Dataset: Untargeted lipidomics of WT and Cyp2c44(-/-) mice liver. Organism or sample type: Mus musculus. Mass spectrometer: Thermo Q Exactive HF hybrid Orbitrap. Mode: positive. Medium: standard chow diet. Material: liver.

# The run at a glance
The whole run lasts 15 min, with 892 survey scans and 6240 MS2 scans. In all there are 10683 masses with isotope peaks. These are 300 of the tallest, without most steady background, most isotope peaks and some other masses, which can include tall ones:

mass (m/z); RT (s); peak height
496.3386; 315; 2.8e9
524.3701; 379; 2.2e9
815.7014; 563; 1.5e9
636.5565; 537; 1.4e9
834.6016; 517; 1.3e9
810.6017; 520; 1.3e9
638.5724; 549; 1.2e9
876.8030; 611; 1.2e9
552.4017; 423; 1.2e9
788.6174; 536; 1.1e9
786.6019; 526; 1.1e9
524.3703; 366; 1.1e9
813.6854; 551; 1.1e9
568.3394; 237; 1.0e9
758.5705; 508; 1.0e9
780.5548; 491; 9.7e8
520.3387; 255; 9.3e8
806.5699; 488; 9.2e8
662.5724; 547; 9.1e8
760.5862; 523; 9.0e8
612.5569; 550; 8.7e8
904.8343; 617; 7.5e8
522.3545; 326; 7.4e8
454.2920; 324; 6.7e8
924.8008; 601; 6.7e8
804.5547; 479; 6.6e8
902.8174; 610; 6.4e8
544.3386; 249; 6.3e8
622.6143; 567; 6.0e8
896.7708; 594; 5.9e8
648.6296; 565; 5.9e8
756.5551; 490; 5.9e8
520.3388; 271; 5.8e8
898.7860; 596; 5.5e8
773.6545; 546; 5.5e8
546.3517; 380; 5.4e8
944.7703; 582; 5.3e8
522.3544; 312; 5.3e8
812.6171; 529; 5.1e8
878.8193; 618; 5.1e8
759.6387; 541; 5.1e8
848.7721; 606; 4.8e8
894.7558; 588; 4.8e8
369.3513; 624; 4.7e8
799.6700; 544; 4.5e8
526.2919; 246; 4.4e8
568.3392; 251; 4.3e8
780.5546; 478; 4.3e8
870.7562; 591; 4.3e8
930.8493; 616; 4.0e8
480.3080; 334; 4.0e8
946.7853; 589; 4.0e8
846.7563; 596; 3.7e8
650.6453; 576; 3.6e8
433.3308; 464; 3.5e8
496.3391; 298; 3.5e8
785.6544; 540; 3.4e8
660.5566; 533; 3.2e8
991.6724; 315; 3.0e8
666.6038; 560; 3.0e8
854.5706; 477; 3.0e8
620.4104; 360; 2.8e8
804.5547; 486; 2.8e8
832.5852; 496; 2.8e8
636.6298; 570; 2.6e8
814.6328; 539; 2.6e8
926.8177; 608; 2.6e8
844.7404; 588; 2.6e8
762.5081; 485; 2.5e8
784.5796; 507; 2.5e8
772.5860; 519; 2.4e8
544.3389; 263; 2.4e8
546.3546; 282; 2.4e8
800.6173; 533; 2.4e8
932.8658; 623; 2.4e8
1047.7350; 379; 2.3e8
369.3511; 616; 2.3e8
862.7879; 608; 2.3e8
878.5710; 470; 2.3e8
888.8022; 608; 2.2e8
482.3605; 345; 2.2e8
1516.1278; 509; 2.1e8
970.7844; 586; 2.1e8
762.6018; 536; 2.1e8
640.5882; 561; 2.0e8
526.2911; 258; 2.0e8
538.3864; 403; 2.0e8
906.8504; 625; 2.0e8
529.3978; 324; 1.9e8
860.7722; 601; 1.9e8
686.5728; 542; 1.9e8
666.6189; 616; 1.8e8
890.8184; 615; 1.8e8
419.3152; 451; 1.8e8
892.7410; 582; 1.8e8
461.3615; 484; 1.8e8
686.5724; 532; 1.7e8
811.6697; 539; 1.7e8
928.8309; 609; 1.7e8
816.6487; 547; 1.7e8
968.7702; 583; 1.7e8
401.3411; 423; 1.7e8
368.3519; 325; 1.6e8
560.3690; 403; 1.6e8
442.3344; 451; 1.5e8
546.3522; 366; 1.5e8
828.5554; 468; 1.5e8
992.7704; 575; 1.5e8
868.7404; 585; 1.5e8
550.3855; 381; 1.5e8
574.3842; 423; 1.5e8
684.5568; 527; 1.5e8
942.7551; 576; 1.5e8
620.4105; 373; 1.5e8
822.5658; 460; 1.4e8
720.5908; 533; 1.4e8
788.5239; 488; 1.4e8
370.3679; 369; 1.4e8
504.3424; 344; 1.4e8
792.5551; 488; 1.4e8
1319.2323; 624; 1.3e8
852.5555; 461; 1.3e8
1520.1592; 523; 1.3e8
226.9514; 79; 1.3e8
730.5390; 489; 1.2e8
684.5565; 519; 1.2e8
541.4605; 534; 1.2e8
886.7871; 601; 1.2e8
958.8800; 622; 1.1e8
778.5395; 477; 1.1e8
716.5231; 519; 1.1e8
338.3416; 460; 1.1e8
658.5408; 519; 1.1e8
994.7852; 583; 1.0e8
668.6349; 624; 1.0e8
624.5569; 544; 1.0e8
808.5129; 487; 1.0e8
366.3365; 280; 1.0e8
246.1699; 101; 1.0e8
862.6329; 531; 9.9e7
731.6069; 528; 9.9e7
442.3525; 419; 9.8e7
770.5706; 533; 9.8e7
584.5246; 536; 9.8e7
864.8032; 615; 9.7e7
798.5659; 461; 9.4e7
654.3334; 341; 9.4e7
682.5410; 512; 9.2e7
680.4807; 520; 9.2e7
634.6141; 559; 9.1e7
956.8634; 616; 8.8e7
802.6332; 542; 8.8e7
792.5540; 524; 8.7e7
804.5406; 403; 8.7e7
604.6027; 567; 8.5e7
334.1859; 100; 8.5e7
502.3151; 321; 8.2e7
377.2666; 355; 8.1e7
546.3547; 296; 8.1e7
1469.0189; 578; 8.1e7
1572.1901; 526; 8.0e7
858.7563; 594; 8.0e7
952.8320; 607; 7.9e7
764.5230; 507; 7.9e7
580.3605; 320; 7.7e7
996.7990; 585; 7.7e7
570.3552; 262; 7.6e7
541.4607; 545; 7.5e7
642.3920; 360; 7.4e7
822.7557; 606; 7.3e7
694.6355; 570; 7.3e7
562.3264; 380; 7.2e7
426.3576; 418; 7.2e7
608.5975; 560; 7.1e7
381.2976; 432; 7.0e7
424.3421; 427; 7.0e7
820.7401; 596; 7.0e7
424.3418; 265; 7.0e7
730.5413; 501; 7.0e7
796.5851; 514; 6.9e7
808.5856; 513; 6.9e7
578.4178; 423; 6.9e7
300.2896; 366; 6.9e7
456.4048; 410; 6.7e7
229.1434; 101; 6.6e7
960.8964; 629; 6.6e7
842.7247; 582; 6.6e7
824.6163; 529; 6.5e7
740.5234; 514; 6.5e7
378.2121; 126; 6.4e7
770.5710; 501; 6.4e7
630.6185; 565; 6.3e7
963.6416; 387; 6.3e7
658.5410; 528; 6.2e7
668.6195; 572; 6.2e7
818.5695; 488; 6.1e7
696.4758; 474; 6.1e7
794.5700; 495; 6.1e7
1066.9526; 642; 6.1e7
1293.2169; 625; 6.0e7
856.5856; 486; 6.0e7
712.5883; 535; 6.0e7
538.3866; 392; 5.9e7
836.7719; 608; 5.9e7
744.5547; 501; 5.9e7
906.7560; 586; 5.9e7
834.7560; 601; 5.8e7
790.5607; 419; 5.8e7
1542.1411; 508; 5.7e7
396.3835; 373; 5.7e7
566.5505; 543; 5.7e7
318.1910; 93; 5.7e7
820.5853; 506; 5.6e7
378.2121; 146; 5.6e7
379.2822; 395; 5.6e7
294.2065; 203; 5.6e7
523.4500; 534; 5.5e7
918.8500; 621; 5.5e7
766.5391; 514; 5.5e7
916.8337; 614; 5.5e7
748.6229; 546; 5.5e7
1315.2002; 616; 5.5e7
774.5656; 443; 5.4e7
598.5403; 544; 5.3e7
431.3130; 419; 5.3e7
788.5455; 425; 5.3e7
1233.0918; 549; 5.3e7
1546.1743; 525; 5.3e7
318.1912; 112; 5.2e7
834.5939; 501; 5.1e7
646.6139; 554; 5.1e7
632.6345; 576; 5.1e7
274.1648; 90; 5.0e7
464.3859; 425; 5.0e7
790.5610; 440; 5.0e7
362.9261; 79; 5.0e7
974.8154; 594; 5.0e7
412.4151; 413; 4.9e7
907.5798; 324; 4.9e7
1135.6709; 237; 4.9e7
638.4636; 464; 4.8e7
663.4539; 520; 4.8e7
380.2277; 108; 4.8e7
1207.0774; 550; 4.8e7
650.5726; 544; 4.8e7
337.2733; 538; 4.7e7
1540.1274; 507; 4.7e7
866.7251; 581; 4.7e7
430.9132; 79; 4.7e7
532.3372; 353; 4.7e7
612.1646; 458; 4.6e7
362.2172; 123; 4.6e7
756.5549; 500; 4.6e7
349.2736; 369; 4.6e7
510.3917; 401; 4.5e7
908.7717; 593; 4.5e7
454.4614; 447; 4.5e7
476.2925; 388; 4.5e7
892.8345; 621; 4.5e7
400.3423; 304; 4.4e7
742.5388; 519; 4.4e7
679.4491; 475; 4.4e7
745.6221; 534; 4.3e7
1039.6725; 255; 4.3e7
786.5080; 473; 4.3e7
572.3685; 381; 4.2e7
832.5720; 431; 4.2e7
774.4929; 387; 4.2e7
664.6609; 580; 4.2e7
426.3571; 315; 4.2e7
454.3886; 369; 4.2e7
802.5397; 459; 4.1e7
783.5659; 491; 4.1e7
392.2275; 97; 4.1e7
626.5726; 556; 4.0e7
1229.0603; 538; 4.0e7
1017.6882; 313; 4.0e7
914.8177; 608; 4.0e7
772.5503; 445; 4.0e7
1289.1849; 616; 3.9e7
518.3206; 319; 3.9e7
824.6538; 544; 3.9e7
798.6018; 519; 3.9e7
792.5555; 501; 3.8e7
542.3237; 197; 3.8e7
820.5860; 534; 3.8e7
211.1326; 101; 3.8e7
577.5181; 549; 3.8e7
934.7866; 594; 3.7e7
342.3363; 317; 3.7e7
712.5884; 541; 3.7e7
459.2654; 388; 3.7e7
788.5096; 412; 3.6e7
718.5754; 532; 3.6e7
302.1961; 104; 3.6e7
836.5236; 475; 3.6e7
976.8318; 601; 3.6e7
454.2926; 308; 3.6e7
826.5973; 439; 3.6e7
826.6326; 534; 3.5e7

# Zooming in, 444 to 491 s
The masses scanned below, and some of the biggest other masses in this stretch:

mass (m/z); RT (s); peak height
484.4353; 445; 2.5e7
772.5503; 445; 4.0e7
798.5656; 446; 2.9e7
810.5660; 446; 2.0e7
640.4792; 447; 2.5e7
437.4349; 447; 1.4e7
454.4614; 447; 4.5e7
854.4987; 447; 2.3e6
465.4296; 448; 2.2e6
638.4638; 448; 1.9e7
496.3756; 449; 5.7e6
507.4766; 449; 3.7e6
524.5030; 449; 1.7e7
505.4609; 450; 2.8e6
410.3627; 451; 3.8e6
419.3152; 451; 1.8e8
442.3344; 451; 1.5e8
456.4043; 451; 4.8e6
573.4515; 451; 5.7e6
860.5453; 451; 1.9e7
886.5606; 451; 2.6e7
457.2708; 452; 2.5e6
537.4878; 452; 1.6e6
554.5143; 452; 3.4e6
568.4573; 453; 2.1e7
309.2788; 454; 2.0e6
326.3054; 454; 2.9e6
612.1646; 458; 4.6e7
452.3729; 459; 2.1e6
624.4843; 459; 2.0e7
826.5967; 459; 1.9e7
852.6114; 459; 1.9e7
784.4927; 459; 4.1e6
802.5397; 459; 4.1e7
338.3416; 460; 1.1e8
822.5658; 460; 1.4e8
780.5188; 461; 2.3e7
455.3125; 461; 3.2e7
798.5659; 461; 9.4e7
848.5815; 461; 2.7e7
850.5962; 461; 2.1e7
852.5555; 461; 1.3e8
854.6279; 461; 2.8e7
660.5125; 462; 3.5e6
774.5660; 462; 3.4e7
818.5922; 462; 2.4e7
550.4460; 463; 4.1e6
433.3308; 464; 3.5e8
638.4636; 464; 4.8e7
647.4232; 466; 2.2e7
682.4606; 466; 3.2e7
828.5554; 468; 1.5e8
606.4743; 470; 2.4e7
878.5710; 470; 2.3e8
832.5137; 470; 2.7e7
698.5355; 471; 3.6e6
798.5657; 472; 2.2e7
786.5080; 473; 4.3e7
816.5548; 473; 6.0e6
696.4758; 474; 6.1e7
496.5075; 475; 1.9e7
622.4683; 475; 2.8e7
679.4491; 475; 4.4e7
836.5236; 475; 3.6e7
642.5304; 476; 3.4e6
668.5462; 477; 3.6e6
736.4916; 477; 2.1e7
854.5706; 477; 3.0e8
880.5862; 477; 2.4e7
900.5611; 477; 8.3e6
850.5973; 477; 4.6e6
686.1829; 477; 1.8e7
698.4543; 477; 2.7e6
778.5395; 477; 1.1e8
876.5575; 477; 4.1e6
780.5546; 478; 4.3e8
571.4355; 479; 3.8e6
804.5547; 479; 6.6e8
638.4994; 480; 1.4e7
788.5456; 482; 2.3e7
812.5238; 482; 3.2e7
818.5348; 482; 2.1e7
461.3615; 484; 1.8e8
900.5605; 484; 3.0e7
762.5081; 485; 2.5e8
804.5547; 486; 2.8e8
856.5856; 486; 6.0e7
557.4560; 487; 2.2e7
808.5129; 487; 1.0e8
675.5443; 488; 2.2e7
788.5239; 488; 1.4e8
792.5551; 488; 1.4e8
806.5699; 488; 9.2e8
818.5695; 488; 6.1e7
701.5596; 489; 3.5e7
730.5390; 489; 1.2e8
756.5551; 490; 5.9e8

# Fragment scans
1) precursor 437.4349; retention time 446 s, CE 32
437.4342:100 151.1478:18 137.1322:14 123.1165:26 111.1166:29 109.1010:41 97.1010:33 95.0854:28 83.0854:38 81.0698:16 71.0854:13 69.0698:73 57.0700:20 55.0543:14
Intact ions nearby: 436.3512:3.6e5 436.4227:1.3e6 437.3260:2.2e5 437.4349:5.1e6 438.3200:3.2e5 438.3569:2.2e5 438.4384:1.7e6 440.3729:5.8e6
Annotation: Ion formula C29H57O2+; adduct and structure open.
Annotated peaks:
437.4342 = C29H57O2+ precursor
151.1478 = C11H19+
137.1322 = C10H17+
111.1166 = C8H15+
109.1010 = C8H13+
97.1010 = C7H13+
95.0854 = C7H11+
83.0854 = C6H11+
81.0698 = C6H9+
71.0854 = C5H11+
69.0698 = C5H9+
57.0700 = C4H9+
55.0543 = C4H7+

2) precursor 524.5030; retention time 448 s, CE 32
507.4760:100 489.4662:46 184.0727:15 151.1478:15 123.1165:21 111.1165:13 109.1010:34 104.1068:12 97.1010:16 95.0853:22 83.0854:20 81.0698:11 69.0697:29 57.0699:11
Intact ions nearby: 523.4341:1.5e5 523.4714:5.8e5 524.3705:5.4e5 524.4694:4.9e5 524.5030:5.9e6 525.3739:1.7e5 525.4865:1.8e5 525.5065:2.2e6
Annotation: Ion formula C33H66NO3+; adduct and structure open.
Annotated peaks:
507.4760 = C33H63O3+ (loss of NH3)
489.4662 = C33H61O2+ (loss of H2O + NH3)
151.1478 = C11H19+
111.1165 = C8H15+
109.1010 = C8H13+
97.1010 = C7H13+
95.0853 = C7H11+
83.0854 = C6H11+
81.0698 = C6H9+
69.0697 = C5H9+
57.0699 = C4H9+

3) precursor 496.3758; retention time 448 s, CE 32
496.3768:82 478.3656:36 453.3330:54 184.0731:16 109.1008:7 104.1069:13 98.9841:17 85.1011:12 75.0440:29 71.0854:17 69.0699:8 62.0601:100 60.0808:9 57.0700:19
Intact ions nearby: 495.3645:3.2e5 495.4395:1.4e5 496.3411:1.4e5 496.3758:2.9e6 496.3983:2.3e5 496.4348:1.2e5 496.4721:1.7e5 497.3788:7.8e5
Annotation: Ion formula C25H55NO6P+; adduct and structure open. Class: Glycerophospholipids.
Annotated peaks:
496.3768 = C25H55NO6P+ precursor
478.3656 = C25H53NO5P+ (loss of H2O)
453.3330 = C23H50O6P+ (loss of C2H5N)
184.0731 = C5H15NO4P+
109.1008 = C8H13+
104.1069 = C5H14NO+
98.9841 = H4O4P+
85.1011 = C6H13+
75.0440 = C3H7O2+
71.0854 = C5H11+
69.0699 = C5H9+
62.0601 = C2H8NO+
60.0808 = C3H10N+
57.0700 = C4H9+

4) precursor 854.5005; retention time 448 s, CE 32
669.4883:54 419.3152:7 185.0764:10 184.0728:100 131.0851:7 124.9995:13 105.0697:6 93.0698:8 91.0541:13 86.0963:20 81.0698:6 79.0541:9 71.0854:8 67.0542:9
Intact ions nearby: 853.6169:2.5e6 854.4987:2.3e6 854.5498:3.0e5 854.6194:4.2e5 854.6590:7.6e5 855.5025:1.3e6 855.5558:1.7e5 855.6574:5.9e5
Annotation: phosphatidylserine; PS 42:11; C48H72NO10P; [M+H]+.
Annotated peaks:
419.3152 = C26H43O4+
131.0851 = C10H11+
105.0697 = C8H9+
93.0698 = C7H9+
91.0541 = C7H7+
81.0698 = C6H9+
79.0541 = C6H7+
71.0854 = C5H11+
67.0542 = C5H7+

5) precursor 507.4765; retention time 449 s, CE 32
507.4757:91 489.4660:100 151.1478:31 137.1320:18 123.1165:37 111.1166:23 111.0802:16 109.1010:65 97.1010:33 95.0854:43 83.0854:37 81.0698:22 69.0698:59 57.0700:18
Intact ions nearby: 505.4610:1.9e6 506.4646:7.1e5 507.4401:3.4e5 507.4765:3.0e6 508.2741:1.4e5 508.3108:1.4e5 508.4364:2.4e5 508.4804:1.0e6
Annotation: Elutes with scan 2, whose fragments include this mass, so it may be a piece broken off in the ion source. Without that clue: Ion formula C33H63O3+; adduct and structure open.
Annotated peaks:
507.4757 = C33H63O3+ precursor
489.4660 = C33H61O2+ (loss of H2O)
151.1478 = C11H19+
137.1320 = C10H17+
111.1166 = C8H15+
111.0802 = C7H11O+
109.1010 = C8H13+
97.1010 = C7H13+
95.0854 = C7H11+
83.0854 = C6H11+
81.0698 = C6H9+
69.0698 = C5H9+
57.0700 = C4H9+

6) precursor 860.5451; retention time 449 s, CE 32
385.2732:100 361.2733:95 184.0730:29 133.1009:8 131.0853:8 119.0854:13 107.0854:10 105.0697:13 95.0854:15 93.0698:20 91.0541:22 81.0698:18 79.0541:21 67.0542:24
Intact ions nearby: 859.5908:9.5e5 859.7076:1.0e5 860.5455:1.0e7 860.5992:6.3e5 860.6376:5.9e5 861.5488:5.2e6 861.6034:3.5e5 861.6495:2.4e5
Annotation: Ion formula C48H79NO10P+; adduct and structure open. Class: Glycerophospholipids.
Annotated peaks:
361.2733 = C23H37O3+
184.0730 = C5H15NO4P+
133.1009 = C10H13+
131.0853 = C10H11+
119.0854 = C9H11+
107.0854 = C8H11+
105.0697 = C8H9+
95.0854 = C7H11+
93.0698 = C7H9+
91.0541 = C7H7+
81.0698 = C6H9+
79.0541 = C6H7+
67.0542 = C5H7+

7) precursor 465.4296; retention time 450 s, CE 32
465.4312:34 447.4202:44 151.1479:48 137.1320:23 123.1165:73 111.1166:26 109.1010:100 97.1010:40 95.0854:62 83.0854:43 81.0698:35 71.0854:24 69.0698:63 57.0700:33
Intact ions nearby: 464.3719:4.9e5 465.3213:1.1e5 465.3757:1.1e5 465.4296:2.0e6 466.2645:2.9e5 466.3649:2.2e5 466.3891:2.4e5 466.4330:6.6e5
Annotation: Ion formula C30H57O3+; adduct and structure open. Class: Fatty Acyls.
Annotated peaks:
465.4312 = C30H57O3+ precursor
447.4202 = C30H55O2+ (loss of H2O)
151.1479 = C11H19+
137.1320 = C10H17+
111.1166 = C8H15+
109.1010 = C8H13+
97.1010 = C7H13+
95.0854 = C7H11+
83.0854 = C6H11+
81.0698 = C6H9+
71.0854 = C5H11+
69.0698 = C5H9+
57.0700 = C4H9+

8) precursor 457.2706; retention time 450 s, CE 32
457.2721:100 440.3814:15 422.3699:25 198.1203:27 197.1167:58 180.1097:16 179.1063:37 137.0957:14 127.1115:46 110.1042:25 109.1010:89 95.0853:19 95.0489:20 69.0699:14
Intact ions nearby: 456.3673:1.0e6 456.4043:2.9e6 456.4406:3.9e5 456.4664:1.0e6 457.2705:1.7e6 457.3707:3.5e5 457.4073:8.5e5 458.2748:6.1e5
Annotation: Tentatively Diisononyl phthalate, CC(C)CCCCCCOC(=O)c1ccccc1C(=O)OCCCCCCC(C)C or a related isomer (C26H42O4, [M+K]+). Class: Benzene and substituted derivatives. This ion alone may not settle the call.
Annotated peaks:
457.2721 = C26H42KO4+ precursor
197.1167 = C11H17O3+
179.1063 = C11H15O2+
137.0957 = C9H13O+
127.1115 = C8H15O+
109.1010 = C8H13+
95.0853 = C7H11+
95.0489 = C6H7O+
69.0699 = C5H9+

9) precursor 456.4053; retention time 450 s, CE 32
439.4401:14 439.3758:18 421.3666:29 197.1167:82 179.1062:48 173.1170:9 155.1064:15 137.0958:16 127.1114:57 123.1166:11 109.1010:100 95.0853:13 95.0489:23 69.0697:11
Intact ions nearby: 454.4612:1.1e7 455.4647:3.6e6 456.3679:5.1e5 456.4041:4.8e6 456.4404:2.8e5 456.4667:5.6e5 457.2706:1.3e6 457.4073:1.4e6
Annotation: Best ion formula, uncertain: C27H54NO4+.
Annotated peaks:
439.3758 = C27H51O4+ (loss of NH3)
421.3666 = C27H49O3+ (loss of H2O + NH3)
197.1167 = C11H17O3+
179.1062 = C11H15O2+
173.1170 = C9H17O3+
155.1064 = C9H15O2+
137.0958 = C9H13O+
127.1114 = C8H15O+
109.1010 = C8H13+
95.0853 = C7H11+
95.0489 = C6H7O+
69.0697 = C5H9+

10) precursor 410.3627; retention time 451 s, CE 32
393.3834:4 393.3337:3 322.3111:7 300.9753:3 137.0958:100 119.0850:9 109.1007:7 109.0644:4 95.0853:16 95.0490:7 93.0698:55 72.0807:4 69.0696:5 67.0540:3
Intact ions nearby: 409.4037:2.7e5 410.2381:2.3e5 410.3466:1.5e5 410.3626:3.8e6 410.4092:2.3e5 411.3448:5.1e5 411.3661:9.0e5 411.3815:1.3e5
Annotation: Ion formula C25H48NO3+; adduct and structure open.
Annotated peaks:
322.3111 = C21H40NO+ (loss of C4H8O2)
137.0958 = C9H13O+
119.0850 = C9H11+
109.1007 = C8H13+
95.0853 = C7H11+
95.0490 = C6H7O+
93.0698 = C7H9+
69.0696 = C5H9+

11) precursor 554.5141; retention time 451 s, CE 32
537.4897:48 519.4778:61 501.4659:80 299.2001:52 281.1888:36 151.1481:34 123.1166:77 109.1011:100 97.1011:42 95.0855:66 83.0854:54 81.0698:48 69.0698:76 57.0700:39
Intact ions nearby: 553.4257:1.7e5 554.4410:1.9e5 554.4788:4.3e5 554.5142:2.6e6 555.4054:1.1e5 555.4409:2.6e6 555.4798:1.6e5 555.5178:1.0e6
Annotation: C34H68NO4+; most likely C34H64O4 as [M+NH4]+. No structure assigned.
Annotated peaks:
537.4897 = C34H65O4+ (loss of NH3)
519.4778 = C34H63O3+ (loss of H2O + NH3)
501.4659 = C34H61O2+ (loss of 2 H2O + NH3)
151.1481 = C11H19+
109.1011 = C8H13+
97.1011 = C7H13+
95.0855 = C7H11+
83.0854 = C6H11+
81.0698 = C6H9+
69.0698 = C5H9+
57.0700 = C4H9+

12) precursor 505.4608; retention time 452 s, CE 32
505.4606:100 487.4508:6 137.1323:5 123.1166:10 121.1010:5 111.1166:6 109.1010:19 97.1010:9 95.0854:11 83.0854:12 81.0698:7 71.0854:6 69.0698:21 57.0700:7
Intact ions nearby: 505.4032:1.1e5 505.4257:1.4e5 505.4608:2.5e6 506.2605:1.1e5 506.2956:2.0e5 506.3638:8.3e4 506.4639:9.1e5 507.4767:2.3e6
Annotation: Ion formula C33H61O3+; adduct and structure open.
Annotated peaks:
505.4606 = C33H61O3+ precursor
487.4508 = C33H59O2+ (loss of H2O)
137.1323 = C10H17+
111.1166 = C8H15+
109.1010 = C8H13+
97.1010 = C7H13+
95.0854 = C7H11+
83.0854 = C6H11+
81.0698 = C6H9+
71.0854 = C5H11+
69.0698 = C5H9+
57.0700 = C4H9+

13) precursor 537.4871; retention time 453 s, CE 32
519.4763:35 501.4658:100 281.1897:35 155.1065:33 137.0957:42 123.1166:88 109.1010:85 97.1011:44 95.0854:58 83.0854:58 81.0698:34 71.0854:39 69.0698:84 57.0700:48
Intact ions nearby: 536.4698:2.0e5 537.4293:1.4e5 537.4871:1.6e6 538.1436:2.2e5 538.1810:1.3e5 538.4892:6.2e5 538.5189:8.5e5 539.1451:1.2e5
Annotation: Appears at about the same time as scan 11, and together they fit one molecule, C34H64O4, as [M+NH4]+ there and [M+H]+ here. The ion is then C34H65O4+.
Annotated peaks:
519.4763 = C34H63O3+ (loss of H2O)
501.4658 = C34H61O2+ (loss of 2 H2O)
155.1065 = C9H15O2+
137.0957 = C9H13O+
109.1010 = C8H13+
97.1011 = C7H13+
95.0854 = C7H11+
83.0854 = C6H11+
81.0698 = C6H9+
71.0854 = C5H11+
69.0698 = C5H9+
57.0700 = C4H9+

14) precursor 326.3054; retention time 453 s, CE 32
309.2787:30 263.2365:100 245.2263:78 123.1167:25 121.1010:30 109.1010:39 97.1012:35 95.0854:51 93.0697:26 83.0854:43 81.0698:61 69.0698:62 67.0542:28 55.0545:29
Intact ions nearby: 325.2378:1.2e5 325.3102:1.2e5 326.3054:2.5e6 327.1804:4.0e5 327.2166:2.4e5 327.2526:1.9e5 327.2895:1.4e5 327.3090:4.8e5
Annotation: Ion formula C20H40NO2+; adduct and structure open.
Annotated peaks:
309.2787 = C20H37O2+ (loss of NH3)
263.2365 = C18H31O+
245.2263 = C18H29+
109.1010 = C8H13+
97.1012 = C7H13+
95.0854 = C7H11+
93.0697 = C7H9+
83.0854 = C6H11+
81.0698 = C6H9+
69.0698 = C5H9+
67.0542 = C5H7+
55.0545 = C4H7+

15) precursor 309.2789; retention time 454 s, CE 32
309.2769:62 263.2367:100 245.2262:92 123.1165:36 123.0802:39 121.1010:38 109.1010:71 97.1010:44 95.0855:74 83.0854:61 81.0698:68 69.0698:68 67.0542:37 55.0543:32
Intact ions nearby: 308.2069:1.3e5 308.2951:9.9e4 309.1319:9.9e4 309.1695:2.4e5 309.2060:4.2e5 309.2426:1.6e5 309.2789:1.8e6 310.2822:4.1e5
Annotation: FA 18:2 ethyl ester, C20H36O2, [M+H]+ (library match).
Annotated peaks:
309.2769 = C20H37O2+ precursor
263.2367 = C18H31O+ (loss of C2H6O)
245.2262 = C18H29+
109.1010 = C8H13+
97.1010 = C7H13+
95.0855 = C7H11+
83.0854 = C6H11+
81.0698 = C6H9+

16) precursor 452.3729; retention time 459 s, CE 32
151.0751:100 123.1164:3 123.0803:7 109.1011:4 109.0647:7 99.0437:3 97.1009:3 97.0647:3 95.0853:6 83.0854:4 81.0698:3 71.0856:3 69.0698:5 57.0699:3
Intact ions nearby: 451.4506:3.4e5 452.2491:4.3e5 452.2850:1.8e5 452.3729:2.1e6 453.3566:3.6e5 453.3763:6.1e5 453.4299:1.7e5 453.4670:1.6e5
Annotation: The ion is best explained as C27H50NO4+.
Annotated peaks:
151.0751 = C9H11O2+
109.1011 = C8H13+
109.0647 = C7H9O+
95.0853 = C7H11+
69.0698 = C5H9+

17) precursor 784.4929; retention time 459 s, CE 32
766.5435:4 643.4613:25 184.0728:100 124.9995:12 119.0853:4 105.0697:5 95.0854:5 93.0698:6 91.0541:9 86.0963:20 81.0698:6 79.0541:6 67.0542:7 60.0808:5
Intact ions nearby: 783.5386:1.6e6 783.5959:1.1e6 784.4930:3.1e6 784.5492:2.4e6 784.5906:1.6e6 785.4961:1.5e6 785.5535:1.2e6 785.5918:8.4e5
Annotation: Best ion formula, uncertain: C43H72NNaO8P+. This ion alone may not settle the call. The spectrum may be mixed.
Annotated peaks:
119.0853 = C9H11+
105.0697 = C8H9+
95.0854 = C7H11+
93.0698 = C7H9+
91.0541 = C7H7+
86.0963 = C5H12N+
81.0698 = C6H9+
79.0541 = C6H7+
67.0542 = C5H7+
60.0808 = C3H10N+

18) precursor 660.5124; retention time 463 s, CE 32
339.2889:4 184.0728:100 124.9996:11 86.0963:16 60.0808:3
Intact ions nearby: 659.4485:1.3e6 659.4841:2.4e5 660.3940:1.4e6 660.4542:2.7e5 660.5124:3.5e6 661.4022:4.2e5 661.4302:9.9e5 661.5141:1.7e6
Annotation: Candidate ion formulas, none certain: C40H71NO4P+, score 0.35. By mass alone: 86.0963 C5H12N+.

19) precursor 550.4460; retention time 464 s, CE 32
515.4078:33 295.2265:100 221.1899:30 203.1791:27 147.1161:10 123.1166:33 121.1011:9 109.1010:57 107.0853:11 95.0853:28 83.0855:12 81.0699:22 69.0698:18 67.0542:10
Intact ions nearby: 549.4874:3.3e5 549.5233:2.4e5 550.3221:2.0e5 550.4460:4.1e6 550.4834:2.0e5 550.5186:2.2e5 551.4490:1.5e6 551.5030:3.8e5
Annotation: [M+NH4]+ of DG 15:2_15:2, C33H56O5 (rule-based lipid annotation).
Annotated peaks:
515.4078 = C33H55O4+ (loss of H2O + NH3)
295.2265 = C18H31O3+
221.1899 = C15H25O+
203.1791 = C15H23+
147.1161 = C11H15+
109.1010 = C8H13+
107.0853 = C8H11+
95.0853 = C7H11+
83.0855 = C6H11+
81.0699 = C6H9+
69.0698 = C5H9+
67.0542 = C5H7+

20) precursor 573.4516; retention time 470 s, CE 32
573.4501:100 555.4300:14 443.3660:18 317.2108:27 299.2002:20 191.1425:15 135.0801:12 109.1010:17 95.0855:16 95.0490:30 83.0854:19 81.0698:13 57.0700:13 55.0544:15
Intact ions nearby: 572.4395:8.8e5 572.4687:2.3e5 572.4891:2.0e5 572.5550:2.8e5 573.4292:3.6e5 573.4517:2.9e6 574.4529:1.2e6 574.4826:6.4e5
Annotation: Best ion formula, uncertain: C36H61O5+. This ion alone may not settle the call.
Annotated peaks:
573.4501 = C36H61O5+ precursor
443.3660 = C33H47+
317.2108 = C20H29O3+
299.2002 = C20H27O2+
191.1425 = C13H19O+
135.0801 = C9H11O+
109.1010 = C8H13+
95.0855 = C7H11+
95.0490 = C6H7O+
83.0854 = C6H11+
81.0698 = C6H9+
57.0700 = C4H9+
55.0544 = C4H7+

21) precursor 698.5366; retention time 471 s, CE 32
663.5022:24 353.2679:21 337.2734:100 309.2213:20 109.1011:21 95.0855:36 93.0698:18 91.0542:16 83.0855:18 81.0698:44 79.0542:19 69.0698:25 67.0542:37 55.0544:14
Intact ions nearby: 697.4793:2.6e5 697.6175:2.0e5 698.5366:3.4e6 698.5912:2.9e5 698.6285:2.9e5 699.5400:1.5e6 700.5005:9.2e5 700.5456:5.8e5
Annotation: Best ion formula, uncertain: C43H72NO6+.
Annotated peaks:
353.2679 = C21H37O4+
337.2734 = C21H37O3+
309.2213 = C22H29O+
109.1011 = C8H13+
95.0855 = C7H11+
93.0698 = C7H9+
91.0542 = C7H7+
83.0855 = C6H11+
81.0698 = C6H9+
79.0542 = C6H7+
69.0698 = C5H9+
67.0542 = C5H7+
55.0544 = C4H7+

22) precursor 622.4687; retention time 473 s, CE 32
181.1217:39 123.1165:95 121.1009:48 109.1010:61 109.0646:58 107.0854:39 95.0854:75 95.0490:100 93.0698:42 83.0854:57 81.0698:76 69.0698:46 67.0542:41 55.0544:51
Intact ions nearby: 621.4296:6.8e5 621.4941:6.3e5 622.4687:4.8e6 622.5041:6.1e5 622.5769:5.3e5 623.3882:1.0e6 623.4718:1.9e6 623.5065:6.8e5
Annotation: Best ion formula, uncertain: C36H64NO7+.
Annotated peaks:
181.1217 = C11H17O2+
109.1010 = C8H13+
109.0646 = C7H9O+
107.0854 = C8H11+
95.0854 = C7H11+
95.0490 = C6H7O+
93.0698 = C7H9+
83.0854 = C6H11+
81.0698 = C6H9+
69.0698 = C5H9+
67.0542 = C5H7+
55.0544 = C4H7+

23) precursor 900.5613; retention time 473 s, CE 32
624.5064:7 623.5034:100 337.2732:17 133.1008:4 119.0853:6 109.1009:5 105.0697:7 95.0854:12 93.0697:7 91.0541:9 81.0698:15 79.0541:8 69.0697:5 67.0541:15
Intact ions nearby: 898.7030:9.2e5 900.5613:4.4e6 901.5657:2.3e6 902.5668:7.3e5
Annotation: A weak lead: PI 38:6, C47H79O13P, [M+NH4]+.
Annotated peaks:
337.2732 = C21H37O3+
133.1008 = C10H13+
119.0853 = C9H11+
109.1009 = C8H13+
105.0697 = C8H9+
95.0854 = C7H11+
93.0697 = C7H9+
91.0541 = C7H7+
81.0698 = C6H9+
79.0541 = C6H7+
69.0697 = C5H9+
67.0541 = C5H7+

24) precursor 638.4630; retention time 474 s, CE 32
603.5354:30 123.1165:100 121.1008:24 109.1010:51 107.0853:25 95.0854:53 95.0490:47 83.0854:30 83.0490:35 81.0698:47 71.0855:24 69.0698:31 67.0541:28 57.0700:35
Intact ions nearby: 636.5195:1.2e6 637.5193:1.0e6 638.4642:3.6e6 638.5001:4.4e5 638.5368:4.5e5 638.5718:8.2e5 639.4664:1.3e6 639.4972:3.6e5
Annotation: C36H64NO8+; most likely C36H60O8 as [M+NH4]+. No structure assigned.
Annotated peaks:
109.1010 = C8H13+
107.0853 = C8H11+
95.0854 = C7H11+
95.0490 = C6H7O+
83.0854 = C6H11+
83.0490 = C5H7O+
81.0698 = C6H9+
71.0855 = C5H11+
69.0698 = C5H9+
67.0541 = C5H7+
57.0700 = C4H9+

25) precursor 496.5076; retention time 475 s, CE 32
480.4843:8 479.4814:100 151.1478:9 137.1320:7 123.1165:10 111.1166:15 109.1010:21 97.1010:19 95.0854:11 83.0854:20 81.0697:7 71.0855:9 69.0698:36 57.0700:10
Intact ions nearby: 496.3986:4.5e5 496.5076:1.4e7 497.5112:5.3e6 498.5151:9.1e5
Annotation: Ion formula C32H66NO2+; adduct and structure open.
Annotated peaks:
479.4814 = C32H63O2+ (loss of NH3)
151.1478 = C11H19+
137.1320 = C10H17+
111.1166 = C8H15+
109.1010 = C8H13+
97.1010 = C7H13+
95.0854 = C7H11+
83.0854 = C6H11+
81.0697 = C6H9+
71.0855 = C5H11+
69.0698 = C5H9+
57.0700 = C4H9+

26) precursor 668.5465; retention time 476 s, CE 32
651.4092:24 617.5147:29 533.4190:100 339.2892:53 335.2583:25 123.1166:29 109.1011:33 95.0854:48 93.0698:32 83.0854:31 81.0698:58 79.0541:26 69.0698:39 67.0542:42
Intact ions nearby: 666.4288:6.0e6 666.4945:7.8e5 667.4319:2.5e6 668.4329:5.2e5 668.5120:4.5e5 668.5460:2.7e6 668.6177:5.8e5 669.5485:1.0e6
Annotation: Best ion formula, uncertain: C39H74NO7+.
Annotated peaks:
339.2892 = C21H39O3+
335.2583 = C21H35O3+
109.1011 = C8H13+
95.0854 = C7H11+
93.0698 = C7H9+
83.0854 = C6H11+
81.0698 = C6H9+
79.0541 = C6H7+
69.0698 = C5H9+
67.0542 = C5H7+

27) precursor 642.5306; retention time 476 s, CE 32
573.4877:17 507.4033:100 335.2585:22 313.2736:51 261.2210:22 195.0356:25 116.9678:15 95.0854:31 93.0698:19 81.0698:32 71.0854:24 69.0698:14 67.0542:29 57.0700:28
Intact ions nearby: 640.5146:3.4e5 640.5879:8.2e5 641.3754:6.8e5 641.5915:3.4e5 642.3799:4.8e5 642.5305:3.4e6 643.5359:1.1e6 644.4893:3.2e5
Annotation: Best ion formula, uncertain: C37H72NO7+.
Annotated peaks:
335.2585 = C21H35O3+
313.2736 = C19H37O3+
261.2210 = C18H29O+
95.0854 = C7H11+
93.0698 = C7H9+
81.0698 = C6H9+
71.0854 = C5H11+
69.0698 = C5H9+
67.0542 = C5H7+
57.0700 = C4H9+

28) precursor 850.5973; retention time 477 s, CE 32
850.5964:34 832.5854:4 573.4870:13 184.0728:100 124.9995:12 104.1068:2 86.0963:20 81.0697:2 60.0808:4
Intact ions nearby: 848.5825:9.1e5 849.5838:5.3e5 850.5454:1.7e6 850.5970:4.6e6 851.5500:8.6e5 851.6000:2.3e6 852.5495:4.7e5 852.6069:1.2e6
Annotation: A weak lead: PC 40:6;O, C48H84NO9P, [M+H]+.
Annotated peaks:
850.5964 = C48H85NO9P+ precursor
573.4870 = C37H65O4+
184.0728 = C5H15NO4P+
124.9995 = C2H6O4P+
86.0963 = C5H12N+
60.0808 = C3H10N+

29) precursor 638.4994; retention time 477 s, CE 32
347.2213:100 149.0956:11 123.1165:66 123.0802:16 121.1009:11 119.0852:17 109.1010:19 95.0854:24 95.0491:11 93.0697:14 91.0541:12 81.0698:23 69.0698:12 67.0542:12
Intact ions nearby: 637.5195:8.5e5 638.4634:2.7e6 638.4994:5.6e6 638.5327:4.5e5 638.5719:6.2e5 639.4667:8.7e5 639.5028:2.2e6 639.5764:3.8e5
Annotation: C37H68NO7+; most likely C37H64O7 as [M+NH4]+. No structure assigned.
Annotated peaks:
347.2213 = C21H31O4+
149.0956 = C10H13O+
119.0852 = C9H11+
109.1010 = C8H13+
95.0854 = C7H11+
95.0491 = C6H7O+
93.0697 = C7H9+
91.0541 = C7H7+
81.0698 = C6H9+
69.0698 = C5H9+
67.0542 = C5H7+

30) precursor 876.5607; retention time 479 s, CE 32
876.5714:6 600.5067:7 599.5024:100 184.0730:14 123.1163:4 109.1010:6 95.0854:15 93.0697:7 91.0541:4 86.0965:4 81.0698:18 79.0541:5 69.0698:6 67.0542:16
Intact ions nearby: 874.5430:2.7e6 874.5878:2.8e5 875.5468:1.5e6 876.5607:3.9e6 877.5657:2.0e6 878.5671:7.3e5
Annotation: A weak lead: PI 36:4, C45H79O13P, [M+NH4]+.
Annotated peaks:
599.5024 = C39H67O4+
184.0730 = C5H15NO4P+
109.1010 = C8H13+
95.0854 = C7H11+
93.0697 = C7H9+
81.0698 = C6H9+
79.0541 = C6H7+
69.0698 = C5H9+
67.0542 = C5H7+

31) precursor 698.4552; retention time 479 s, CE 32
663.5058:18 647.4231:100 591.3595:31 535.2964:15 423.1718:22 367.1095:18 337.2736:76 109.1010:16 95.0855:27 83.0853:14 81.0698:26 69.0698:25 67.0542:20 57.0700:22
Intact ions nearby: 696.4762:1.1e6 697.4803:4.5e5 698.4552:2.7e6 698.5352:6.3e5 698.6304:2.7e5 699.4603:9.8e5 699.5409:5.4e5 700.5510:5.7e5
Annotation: By mass alone: 109.1010 C8H13+, 95.0855 C7H11+, 83.0853 C6H11+, 81.0698 C6H9+, 69.0698 C5H9+, 67.0542 C5H7+, 57.0700 C4H9+.

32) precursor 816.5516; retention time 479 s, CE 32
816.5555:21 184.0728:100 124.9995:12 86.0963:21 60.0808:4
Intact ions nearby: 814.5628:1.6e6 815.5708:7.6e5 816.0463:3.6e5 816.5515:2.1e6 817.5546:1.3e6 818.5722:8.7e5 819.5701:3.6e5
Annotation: Formula only (level 4): ion C47H79NO8P+; adduct uncertain.
Annotated peaks:
816.5555 = C47H79NO8P+ precursor
184.0728 = C5H15NO4P+
124.9995 = C2H6O4P+
86.0963 = C5H12N+
60.0808 = C3H10N+

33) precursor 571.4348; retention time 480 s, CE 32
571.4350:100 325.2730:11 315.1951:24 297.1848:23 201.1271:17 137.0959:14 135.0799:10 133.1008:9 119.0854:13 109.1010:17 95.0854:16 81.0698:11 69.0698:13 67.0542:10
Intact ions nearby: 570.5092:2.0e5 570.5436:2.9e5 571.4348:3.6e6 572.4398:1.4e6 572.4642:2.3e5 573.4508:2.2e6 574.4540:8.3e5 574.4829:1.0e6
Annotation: The ion is best explained as C36H59O5+.
Annotated peaks:
571.4350 = C36H59O5+ precursor
325.2730 = C20H37O3+
315.1951 = C20H27O3+
297.1848 = C20H25O2+
201.1271 = C14H17O+
137.0959 = C9H13O+
135.0799 = C9H11O+
133.1008 = C10H13+
119.0854 = C9H11+
109.1010 = C8H13+
95.0854 = C7H11+
81.0698 = C6H9+
69.0698 = C5H9+
67.0542 = C5H7+

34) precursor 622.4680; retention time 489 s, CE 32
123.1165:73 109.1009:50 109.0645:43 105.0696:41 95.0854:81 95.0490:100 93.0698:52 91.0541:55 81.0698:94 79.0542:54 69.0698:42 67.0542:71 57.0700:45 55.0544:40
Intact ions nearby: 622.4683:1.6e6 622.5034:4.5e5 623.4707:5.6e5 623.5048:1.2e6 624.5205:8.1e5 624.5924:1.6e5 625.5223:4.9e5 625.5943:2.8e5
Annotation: Best ion formula, uncertain: C36H64NO7+.
Annotated peaks:
109.1009 = C8H13+
109.0645 = C7H9O+
105.0696 = C8H9+
95.0854 = C7H11+
95.0490 = C6H7O+
93.0698 = C7H9+
91.0541 = C7H7+
81.0698 = C6H9+
79.0542 = C6H7+
69.0698 = C5H9+
67.0542 = C5H7+
57.0700 = C4H9+
55.0544 = C4H7+

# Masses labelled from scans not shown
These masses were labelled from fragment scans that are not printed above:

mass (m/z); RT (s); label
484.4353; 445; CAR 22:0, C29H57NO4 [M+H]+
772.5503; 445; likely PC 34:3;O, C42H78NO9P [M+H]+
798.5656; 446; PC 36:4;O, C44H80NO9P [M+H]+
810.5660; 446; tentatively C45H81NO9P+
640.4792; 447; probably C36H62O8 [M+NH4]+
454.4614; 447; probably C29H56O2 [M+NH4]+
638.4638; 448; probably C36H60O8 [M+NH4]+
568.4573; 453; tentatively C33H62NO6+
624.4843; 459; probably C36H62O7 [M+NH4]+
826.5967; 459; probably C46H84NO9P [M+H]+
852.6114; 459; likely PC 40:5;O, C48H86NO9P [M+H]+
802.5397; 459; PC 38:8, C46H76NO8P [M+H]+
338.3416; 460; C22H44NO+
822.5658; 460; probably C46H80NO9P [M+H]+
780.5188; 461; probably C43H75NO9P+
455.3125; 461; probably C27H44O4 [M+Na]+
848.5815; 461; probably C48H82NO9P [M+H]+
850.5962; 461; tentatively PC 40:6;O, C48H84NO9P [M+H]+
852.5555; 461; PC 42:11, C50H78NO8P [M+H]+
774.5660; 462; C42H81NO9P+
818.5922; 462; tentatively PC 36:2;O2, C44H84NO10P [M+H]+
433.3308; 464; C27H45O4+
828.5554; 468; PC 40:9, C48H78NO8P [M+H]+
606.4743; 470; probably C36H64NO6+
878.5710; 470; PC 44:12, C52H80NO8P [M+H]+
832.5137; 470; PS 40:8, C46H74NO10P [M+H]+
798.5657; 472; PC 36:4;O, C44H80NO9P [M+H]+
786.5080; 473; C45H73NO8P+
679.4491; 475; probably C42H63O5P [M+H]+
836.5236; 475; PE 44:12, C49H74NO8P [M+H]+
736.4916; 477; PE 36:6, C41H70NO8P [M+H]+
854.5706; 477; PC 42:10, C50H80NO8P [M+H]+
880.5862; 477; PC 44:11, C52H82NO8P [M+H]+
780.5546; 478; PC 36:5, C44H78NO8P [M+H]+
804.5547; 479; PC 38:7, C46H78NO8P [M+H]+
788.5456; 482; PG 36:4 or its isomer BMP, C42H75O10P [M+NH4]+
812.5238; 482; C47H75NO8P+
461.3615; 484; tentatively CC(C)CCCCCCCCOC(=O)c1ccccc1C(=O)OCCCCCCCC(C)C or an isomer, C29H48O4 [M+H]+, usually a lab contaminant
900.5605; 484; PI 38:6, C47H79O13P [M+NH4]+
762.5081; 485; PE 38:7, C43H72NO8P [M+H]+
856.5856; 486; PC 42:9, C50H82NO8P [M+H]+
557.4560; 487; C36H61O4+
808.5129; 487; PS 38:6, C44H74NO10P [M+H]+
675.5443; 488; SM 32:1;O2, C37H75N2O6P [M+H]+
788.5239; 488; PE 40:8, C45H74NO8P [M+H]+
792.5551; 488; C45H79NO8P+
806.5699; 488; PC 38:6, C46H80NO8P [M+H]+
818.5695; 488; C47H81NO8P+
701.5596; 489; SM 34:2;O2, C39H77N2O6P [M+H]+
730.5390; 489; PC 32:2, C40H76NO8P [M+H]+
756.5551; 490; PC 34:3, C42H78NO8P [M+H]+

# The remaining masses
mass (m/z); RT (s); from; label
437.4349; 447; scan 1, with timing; probably [M+H]+ of the molecule that gives 454.4614 (C29H56O2)
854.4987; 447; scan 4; PS 42:11, C48H72NO10P [M+H]+
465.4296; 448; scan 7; C30H57O3+
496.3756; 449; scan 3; C25H55NO6P+
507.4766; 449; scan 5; C33H63O3+
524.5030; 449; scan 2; C33H66NO3+
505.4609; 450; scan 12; C33H61O3+
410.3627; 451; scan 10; C25H48NO3+
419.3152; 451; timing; probably [M+H]+ of the molecule that gives 457.2708 (tentatively Diisononyl phthalate or an isomer), usually a lab contaminant
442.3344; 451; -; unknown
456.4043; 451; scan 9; tentatively C27H54NO4+
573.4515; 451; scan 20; tentatively C36H61O5+
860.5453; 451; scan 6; C48H79NO10P+
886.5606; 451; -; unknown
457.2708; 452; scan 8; tentatively Diisononyl phthalate or an isomer, C26H42O4 [M+K]+, usually a lab contaminant
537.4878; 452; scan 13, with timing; probably [M+H]+ of the molecule that gives 554.5143 (C34H64O4)
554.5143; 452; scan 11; probably C34H64O4 [M+NH4]+
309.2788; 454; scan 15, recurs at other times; putatively FA 18:2 ethyl ester, C20H36O2 [M+H]+ (perhaps background, or a peak's tail)
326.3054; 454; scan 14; C20H40NO2+
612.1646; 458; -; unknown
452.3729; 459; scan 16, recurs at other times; C27H50NO4+ (perhaps background, or a peak's tail)
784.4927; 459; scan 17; tentatively C43H72NNaO8P+ (the spectrum may be mixed)
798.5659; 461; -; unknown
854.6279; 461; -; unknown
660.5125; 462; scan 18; unknown
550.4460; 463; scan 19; DG 15:2_15:2, C33H56O5 [M+NH4]+
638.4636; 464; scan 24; probably C36H60O8 [M+NH4]+
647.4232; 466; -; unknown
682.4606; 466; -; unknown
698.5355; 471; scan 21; tentatively C43H72NO6+
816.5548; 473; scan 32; C47H79NO8P+
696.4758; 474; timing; probably [M+NH4]+ of the molecule that gives 679.4491 (C42H63O5P)
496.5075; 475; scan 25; C32H66NO2+
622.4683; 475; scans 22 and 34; tentatively C36H64NO7+
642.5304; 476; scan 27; tentatively C37H72NO7+
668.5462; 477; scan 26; tentatively C39H74NO7+
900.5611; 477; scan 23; tentatively PI 38:6, C47H79O13P [M+NH4]+
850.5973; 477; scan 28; tentatively PC 40:6;O, C48H84NO9P [M+H]+
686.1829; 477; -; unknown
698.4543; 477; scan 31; unknown
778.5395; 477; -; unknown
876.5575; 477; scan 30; tentatively PI 36:4, C45H79O13P [M+NH4]+
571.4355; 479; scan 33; C36H59O5+
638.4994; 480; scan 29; probably C37H64O7 [M+NH4]+
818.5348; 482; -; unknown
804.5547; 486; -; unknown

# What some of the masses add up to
- At 447 s, 2 masses probably come from one molecule, C29H56O2: 454.4614 [M+NH4]+ and 437.4349 [M+H]+.
- At 452 s, 2 masses probably come from one molecule, tentatively Diisononyl phthalate or an isomer (C26H42O4), usually a lab contaminant: 457.2708 [M+K]+ and 419.3152 [M+H]+.
- At 452 s, 2 masses probably come from one molecule, C34H64O4: 554.5143 [M+NH4]+ and 537.4878 [M+H]+.
- At 475 s, 2 masses probably come from one molecule, C42H63O5P: 679.4491 [M+H]+ and 696.4758 [M+NH4]+.